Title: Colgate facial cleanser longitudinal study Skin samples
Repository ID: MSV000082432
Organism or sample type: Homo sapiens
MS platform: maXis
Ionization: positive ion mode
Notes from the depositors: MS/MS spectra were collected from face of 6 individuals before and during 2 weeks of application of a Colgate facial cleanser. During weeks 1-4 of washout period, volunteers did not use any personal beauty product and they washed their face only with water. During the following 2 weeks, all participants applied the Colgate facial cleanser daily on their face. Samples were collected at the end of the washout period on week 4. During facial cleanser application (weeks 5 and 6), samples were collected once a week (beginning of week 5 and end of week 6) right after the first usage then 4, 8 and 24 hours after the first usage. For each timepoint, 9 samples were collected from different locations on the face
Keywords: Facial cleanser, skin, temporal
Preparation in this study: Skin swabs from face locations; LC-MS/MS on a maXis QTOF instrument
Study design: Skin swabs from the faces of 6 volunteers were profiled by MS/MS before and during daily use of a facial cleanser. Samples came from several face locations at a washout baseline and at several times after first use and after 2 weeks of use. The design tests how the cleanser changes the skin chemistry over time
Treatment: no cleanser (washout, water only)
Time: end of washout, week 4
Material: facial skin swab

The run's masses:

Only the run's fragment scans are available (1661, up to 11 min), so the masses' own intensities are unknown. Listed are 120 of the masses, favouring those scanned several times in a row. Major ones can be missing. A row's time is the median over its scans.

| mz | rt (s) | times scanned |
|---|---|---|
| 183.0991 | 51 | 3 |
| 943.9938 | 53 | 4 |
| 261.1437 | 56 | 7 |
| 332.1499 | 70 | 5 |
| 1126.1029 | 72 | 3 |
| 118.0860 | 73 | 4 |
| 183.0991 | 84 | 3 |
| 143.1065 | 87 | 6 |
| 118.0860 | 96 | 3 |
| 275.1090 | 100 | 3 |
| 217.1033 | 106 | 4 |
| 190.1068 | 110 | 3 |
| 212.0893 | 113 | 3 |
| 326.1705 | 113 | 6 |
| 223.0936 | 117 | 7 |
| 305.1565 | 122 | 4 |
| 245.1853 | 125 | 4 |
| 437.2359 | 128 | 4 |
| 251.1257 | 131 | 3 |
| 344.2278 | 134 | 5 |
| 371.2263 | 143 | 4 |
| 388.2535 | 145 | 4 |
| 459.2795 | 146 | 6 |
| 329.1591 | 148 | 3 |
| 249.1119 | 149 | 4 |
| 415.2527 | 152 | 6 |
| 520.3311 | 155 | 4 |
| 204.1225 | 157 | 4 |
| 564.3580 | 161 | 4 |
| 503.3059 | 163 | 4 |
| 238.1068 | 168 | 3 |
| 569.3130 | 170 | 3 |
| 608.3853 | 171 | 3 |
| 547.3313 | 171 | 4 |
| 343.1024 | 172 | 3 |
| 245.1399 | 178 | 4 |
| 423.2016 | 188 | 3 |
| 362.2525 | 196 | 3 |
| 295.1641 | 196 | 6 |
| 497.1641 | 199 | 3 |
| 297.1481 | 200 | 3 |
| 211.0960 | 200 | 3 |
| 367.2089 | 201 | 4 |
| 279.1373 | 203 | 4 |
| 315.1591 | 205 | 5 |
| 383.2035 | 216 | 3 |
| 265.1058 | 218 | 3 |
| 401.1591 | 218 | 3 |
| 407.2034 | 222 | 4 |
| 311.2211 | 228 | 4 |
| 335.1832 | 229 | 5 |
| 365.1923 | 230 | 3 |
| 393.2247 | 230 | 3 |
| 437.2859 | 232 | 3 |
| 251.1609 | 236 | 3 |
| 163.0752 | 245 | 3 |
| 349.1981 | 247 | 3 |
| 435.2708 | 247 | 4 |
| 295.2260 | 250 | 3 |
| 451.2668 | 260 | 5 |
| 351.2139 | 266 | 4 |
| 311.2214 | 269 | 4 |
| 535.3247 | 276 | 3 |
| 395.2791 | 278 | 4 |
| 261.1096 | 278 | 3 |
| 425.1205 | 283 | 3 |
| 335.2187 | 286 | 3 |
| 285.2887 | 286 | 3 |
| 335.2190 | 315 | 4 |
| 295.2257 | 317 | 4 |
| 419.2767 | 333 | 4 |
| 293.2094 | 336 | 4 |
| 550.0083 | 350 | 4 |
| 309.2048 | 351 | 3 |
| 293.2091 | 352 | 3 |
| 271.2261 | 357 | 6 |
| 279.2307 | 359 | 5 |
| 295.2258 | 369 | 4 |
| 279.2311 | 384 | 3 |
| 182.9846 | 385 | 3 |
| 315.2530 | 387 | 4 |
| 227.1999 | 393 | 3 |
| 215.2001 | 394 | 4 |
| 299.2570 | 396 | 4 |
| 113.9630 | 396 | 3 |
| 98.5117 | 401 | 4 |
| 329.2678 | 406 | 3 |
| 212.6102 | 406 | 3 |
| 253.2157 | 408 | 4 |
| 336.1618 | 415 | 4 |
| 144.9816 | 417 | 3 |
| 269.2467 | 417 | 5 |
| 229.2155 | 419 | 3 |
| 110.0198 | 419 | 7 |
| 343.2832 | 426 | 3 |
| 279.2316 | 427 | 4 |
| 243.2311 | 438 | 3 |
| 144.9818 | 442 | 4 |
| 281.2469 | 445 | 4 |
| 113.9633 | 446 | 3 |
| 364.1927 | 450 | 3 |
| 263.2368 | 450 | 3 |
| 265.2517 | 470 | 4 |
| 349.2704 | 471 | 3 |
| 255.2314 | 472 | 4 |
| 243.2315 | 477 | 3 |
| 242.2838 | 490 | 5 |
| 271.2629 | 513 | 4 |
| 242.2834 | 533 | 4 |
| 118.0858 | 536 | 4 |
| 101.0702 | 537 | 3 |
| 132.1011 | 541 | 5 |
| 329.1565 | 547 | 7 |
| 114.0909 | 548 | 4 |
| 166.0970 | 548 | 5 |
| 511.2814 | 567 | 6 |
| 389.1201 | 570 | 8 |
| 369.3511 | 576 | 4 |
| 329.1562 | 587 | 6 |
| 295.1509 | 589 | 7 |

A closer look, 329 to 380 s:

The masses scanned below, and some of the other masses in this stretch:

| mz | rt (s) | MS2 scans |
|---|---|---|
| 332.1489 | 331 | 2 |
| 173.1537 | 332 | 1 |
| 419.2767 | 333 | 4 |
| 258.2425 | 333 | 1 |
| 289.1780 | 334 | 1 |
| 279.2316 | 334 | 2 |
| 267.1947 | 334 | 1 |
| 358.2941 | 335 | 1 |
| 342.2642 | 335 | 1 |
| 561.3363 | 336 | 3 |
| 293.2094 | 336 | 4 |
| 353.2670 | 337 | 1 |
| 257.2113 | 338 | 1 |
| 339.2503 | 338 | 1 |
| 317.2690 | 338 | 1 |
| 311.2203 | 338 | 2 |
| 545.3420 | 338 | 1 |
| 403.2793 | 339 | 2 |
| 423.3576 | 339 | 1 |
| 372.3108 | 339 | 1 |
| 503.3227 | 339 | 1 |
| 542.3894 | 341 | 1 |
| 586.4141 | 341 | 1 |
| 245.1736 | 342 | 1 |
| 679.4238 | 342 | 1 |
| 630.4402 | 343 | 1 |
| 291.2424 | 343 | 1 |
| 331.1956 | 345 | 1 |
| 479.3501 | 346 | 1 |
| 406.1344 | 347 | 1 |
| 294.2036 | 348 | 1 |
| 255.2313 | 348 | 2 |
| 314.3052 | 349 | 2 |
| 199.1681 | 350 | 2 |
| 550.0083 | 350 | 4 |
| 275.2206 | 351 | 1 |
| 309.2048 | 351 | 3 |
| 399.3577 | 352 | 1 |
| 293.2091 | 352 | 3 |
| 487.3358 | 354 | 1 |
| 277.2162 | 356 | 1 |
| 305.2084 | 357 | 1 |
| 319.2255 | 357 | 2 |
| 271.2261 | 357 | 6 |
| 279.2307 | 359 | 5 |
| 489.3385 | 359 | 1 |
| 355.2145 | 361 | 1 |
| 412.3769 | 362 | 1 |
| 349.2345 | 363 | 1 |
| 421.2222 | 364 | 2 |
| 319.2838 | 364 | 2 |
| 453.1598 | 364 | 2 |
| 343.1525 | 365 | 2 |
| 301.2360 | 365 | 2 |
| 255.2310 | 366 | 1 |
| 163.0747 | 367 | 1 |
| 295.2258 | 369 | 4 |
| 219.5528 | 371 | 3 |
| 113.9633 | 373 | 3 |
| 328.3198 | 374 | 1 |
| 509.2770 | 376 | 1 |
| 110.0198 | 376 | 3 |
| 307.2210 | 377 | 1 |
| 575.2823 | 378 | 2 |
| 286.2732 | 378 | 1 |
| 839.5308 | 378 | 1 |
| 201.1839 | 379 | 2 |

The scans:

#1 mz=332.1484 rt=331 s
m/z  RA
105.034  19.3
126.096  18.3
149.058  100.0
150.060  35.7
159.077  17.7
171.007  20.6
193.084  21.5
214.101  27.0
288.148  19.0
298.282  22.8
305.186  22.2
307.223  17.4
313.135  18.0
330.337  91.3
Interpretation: Ion formula probably C18H22NO5+. Much of the strong signal is not assigned to this ion.

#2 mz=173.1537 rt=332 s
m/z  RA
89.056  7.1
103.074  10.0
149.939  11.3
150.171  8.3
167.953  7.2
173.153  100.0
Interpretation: Ion C10H21O2+, likely [M+H]+ of C10H20O2; structure open.

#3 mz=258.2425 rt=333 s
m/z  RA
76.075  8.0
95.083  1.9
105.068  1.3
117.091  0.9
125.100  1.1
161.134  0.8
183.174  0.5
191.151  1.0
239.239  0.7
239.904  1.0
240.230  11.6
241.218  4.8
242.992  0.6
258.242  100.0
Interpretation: Composition C15H32NO2+; not identified further. A better scan would help confirm this.

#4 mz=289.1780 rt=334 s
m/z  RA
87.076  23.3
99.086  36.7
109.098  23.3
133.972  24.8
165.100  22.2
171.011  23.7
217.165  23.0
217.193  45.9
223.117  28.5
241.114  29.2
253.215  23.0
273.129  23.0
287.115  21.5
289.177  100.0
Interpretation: Ion formula probably C16H26NaO3+. This ion alone may not settle the call. Much of the strong signal is not assigned to this ion.

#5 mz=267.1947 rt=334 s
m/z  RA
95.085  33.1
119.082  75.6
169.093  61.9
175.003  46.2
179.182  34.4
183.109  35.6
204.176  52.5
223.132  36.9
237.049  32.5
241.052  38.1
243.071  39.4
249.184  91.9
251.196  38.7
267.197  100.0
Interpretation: Ion formula probably C16H27O3+.

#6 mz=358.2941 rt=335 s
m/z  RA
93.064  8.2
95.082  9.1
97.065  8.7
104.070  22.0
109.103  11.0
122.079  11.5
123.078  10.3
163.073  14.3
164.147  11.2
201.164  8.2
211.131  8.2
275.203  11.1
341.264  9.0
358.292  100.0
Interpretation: Ion formula probably C20H40NO4+.

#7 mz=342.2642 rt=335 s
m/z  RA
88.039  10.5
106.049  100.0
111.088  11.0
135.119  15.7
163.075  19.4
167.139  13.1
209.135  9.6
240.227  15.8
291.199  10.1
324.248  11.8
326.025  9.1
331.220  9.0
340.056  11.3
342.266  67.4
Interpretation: Composition C19H36NO4+; not identified further. Estimated probability 0.93.
Annotated peaks: 342.266: C19H36NO4+ (precursor); 163.075: C10H11O2+; 106.049: C3H8NO3+; 88.039: C3H6NO2+

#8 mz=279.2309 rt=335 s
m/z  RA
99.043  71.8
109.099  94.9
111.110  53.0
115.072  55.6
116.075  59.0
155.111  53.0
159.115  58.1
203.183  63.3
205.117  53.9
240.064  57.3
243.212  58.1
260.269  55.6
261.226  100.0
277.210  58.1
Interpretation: No confident formula. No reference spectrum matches.

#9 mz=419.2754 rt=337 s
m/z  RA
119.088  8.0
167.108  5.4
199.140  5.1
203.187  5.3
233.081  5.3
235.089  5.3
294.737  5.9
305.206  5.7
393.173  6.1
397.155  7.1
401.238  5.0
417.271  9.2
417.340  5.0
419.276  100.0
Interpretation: Ion formula probably C25H39O5+. A better scan would help confirm this.

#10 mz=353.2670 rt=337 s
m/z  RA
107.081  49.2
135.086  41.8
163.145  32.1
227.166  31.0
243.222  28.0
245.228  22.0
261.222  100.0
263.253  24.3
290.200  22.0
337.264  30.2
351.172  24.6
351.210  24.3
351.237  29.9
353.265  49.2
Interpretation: Ion formula probably C21H37O4+. Much of the strong signal is not assigned to this ion.

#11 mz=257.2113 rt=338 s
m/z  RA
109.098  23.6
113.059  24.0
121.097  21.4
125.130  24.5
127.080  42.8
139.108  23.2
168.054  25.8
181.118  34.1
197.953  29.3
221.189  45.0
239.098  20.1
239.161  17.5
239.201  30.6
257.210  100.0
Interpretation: Ion formula probably C15H29O3+.

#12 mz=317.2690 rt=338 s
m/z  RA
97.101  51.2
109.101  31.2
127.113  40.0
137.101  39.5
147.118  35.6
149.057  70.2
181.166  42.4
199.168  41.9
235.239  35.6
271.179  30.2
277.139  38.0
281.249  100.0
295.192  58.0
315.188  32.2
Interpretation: Ion formula probably C18H37O4+. Much of the strong signal is not assigned to this ion.

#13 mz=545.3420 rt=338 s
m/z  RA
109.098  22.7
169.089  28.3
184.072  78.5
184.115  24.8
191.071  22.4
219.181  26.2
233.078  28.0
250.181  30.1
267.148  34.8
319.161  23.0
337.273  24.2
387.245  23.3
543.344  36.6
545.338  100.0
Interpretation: A weak lead: LPC 20:4, C28H50NO7P, [M+H]+. What was isolated is the M+1 isotope of that ion. Estimated probability 0.60.

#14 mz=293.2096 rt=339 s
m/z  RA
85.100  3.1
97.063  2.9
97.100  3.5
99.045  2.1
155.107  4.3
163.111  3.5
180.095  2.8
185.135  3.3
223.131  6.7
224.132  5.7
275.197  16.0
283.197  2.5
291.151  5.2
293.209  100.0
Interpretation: Composition C18H29O3+; not identified further. A better scan would help confirm this.

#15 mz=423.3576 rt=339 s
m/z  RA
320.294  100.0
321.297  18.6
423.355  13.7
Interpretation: Ion formula probably C25H47N2O3+. A better scan would help confirm this. Estimated probability 0.74.
Annotated peaks: 423.355: C25H47N2O3+ (precursor); 320.294: C21H38NO+
Candidates, with the chance of each: CCCCCCC(O)CC=CCCCCCCCC(=O)NCCC[N+](C)(C)CC(=O)[O-] as [M+H-H2O]+, p=0.27; CCCCCC=CCC=CCCCCCCCC(=O)NCCC[N+](C)(C)CC(=O)[O-] as [M+H]+, p=0.06; not listed, p=0.67

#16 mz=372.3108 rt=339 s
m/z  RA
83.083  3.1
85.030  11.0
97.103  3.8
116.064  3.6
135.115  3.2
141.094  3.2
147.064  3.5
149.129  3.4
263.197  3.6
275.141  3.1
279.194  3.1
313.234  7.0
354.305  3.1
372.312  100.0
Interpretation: Ion formula probably C21H42NO4+.

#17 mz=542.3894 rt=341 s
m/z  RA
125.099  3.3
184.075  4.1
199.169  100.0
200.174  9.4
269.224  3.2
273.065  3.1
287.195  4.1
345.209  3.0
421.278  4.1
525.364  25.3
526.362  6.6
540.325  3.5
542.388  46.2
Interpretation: Tentatively CCCCCCCCCC(=O)OCCOCCOCCOCCOCCOCCOCCOCCO (C26H52O10, [M+NH4]+). A better scan would help confirm this. Estimated probability 0.66.
Annotated peaks: 542.388: C26H56NO10+ (precursor); 526.362: C25H52NO10+; 525.364: C26H53O10+; 199.169: C12H23O2+; 184.075: C12H10NO+
Candidates for C26H52O10 [M+NH4]+, with the chance of each: CCCCCCCCCC(=O)OCCOCCOCCOCCOCCOCCOCCOCCO, p=0.66; not listed, p=0.34

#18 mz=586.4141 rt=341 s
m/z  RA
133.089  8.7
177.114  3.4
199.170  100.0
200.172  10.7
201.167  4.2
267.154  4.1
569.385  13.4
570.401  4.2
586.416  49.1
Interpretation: Ion formula probably C28H60NO11+. Estimated probability 0.51.
Annotated peaks: 586.416: C28H60NO11+ (precursor); 569.385: C28H57O11+; 199.170: C12H23O2+

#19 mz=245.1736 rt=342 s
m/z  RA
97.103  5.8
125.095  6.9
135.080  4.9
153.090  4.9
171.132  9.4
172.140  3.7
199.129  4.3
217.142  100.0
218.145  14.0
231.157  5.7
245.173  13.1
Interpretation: Ion C13H25O4+, likely [M+H]+ of C13H24O4; structure open. Estimated probability 0.90. Likely class: Fatty Acyls. A better scan would help confirm this.
Annotated peaks: 245.173: C13H25O4+ (precursor); 217.142: C11H21O4+
Candidates for C13H24O4 [M+H]+, with the chance of each: Diethyl azelate, CCOC(=O)CCCCCCCC(=O)OCC, p=0.11; diethyl 2-hexylpropanedioate, CCCCCCC(C(=O)OCC)C(=O)OCC, p=0.05; not listed, p=0.84

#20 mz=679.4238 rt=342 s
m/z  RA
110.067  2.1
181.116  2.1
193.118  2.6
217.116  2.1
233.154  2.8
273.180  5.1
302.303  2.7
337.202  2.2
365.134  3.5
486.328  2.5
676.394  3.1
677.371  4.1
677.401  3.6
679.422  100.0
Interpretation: Ion formula probably C32H64NaO13+. This ion alone may not settle the call.

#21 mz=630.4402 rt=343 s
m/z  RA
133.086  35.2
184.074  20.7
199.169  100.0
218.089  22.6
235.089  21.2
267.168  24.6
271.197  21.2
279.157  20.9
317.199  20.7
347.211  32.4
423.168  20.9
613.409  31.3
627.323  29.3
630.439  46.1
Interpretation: Composition C30H64NO12+; not identified further. A better scan would help confirm this.

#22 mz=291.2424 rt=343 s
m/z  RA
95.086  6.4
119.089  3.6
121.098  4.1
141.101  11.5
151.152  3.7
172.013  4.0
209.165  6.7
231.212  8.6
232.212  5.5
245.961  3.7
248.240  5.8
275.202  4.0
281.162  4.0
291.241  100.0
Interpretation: Composition C18H31N2O+; not identified further. A better scan would help confirm this.

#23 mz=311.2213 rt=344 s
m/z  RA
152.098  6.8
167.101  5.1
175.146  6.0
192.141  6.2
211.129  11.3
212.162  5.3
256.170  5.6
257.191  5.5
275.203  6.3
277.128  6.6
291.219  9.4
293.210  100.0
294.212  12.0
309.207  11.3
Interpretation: Ion C18H31O4+, likely [M+H]+ of C18H30O4; structure open. Estimated probability 0.93.
Annotated peaks: 293.210: C18H29O3+; 257.191: C18H25O+

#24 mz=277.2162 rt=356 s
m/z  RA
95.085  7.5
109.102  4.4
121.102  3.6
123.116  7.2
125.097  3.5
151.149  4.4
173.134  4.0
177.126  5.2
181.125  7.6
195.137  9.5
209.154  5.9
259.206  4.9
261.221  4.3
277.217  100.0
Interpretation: Composition C18H29O2+; not identified further. Estimated probability 0.99.
Annotated peaks: 277.217: C18H29O2+ (precursor); 259.206: C18H27O+; 209.154: C13H21O2+; 195.137: C12H19O2+; 177.126: C12H17O+; 151.149: C11H19+; 125.097: C8H13O+; 123.116: C9H15+; 121.102: C9H13+; 109.102: C8H13+; 95.085: C7H11+

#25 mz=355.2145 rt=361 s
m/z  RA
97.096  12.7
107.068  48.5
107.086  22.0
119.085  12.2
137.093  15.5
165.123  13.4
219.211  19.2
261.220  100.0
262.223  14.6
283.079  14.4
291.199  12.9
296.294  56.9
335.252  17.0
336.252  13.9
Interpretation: Ion formula probably C16H35O6S+. A better scan would help confirm this. Much of the strong signal is not assigned to this ion.

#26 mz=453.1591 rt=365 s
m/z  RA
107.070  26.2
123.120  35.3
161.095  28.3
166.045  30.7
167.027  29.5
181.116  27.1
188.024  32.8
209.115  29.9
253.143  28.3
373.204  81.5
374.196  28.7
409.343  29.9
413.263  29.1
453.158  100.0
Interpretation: Precursor loses SO3 to 373.204. Fragments with one fitting formula: 107.070 C4H11O3+. No confident formula. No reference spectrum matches.

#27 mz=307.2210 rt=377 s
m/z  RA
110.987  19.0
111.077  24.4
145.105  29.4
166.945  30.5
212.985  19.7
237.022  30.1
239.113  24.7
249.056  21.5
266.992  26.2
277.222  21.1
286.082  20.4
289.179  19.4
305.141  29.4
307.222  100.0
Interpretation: Ion formula probably C17H32NaO3+. This ion alone may not settle the call. Much of the strong signal is not assigned to this ion.

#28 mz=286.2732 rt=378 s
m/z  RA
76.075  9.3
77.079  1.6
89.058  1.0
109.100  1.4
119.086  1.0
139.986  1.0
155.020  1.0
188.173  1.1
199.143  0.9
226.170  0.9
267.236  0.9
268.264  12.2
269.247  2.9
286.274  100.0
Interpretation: Ion C17H36NO2+, likely [M+H]+ of C17H35NO2; structure open. Estimated probability 0.98.
Annotated peaks: 286.274: C17H36NO2+ (precursor); 269.247: C17H33O2+; 268.264: C17H34NO+; 119.086: C9H11+; 109.100: C8H13+; 76.075: C3H10NO+
Candidates for C17H35NO2 [M+H]+, with the chance of each: N-(2-hydroxypropyl)tetradecanamide, CCCCCCCCCCCCCC(=O)NCC(C)O, p=0.38; not listed, p=0.62

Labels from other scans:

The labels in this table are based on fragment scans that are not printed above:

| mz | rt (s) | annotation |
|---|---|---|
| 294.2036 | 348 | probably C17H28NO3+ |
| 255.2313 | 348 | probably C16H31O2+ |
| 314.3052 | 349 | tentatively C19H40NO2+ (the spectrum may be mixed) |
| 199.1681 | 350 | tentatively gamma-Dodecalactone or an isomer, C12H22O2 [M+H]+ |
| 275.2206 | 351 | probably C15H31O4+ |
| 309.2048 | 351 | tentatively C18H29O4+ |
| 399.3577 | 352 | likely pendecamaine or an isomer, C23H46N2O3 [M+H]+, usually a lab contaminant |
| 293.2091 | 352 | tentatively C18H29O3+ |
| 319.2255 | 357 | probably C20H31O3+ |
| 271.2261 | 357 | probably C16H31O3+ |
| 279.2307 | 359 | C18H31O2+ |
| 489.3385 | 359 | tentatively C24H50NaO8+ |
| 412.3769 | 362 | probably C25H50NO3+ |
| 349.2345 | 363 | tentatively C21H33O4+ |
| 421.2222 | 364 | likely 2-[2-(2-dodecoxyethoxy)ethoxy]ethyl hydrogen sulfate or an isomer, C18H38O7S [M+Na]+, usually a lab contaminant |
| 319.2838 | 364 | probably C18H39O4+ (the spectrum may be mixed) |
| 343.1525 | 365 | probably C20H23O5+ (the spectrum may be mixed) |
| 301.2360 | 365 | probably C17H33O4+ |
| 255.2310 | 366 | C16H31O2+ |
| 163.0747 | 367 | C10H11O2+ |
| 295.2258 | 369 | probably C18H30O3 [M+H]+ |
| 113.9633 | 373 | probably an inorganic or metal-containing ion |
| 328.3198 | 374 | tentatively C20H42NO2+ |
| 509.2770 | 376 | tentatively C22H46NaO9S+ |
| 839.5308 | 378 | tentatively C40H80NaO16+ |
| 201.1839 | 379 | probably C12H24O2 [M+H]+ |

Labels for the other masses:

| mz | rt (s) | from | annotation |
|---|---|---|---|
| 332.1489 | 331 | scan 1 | tentatively C18H22NO5+ (the spectrum may be mixed) |
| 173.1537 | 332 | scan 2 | probably C10H20O2 [M+H]+ |
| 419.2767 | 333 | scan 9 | tentatively C25H39O5+ |
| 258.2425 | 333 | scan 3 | probably C15H32NO2+ |
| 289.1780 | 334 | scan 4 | tentatively C16H26NaO3+ (the spectrum may be mixed) |
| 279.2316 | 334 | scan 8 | no label |
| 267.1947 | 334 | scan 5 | tentatively C16H27O3+ |
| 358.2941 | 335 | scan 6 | tentatively C20H40NO4+ |
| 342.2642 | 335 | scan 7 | C19H36NO4+ |
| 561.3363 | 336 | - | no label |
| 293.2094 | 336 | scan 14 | probably C18H29O3+ |
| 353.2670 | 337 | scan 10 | tentatively C21H37O4+ (the spectrum may be mixed) |
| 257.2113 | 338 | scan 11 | tentatively C15H29O3+ |
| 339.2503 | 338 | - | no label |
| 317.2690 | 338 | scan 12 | tentatively C18H37O4+ (the spectrum may be mixed) |
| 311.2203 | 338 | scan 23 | probably C18H30O4 [M+H]+ |
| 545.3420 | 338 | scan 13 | perhaps an isotope peak of C28H51NO7P+ |
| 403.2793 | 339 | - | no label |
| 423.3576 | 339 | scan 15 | tentatively C25H47N2O3+ |
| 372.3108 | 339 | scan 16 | tentatively C21H42NO4+ |
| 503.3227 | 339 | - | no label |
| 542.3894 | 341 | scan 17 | tentatively CCCCCCCCCC(=O)OCCOCCOCCOCCOCCOCCOCCOCCO, C26H52O10 [M+NH4]+, usually a lab contaminant |
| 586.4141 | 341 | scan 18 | tentatively C28H60NO11+ |
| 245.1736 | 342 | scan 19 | probably C13H24O4 [M+H]+ |
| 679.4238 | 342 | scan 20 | tentatively C32H64NaO13+ |
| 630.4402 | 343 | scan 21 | probably C30H64NO12+ |
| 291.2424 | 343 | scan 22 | probably C18H31N2O+ |
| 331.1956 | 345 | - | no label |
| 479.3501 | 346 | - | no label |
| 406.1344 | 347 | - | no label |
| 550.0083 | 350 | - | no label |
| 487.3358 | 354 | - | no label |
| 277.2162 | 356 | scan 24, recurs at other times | C18H29O2+ (perhaps background, or a peak's tail) |
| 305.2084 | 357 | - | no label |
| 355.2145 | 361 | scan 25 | tentatively C16H35O6S+ (the spectrum may be mixed) |
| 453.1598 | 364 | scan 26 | no label |
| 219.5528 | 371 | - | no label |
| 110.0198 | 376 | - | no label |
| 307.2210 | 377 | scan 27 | tentatively C17H32NaO3+ (the spectrum may be mixed) |
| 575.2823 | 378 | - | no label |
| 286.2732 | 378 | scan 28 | probably C17H35NO2 [M+H]+ |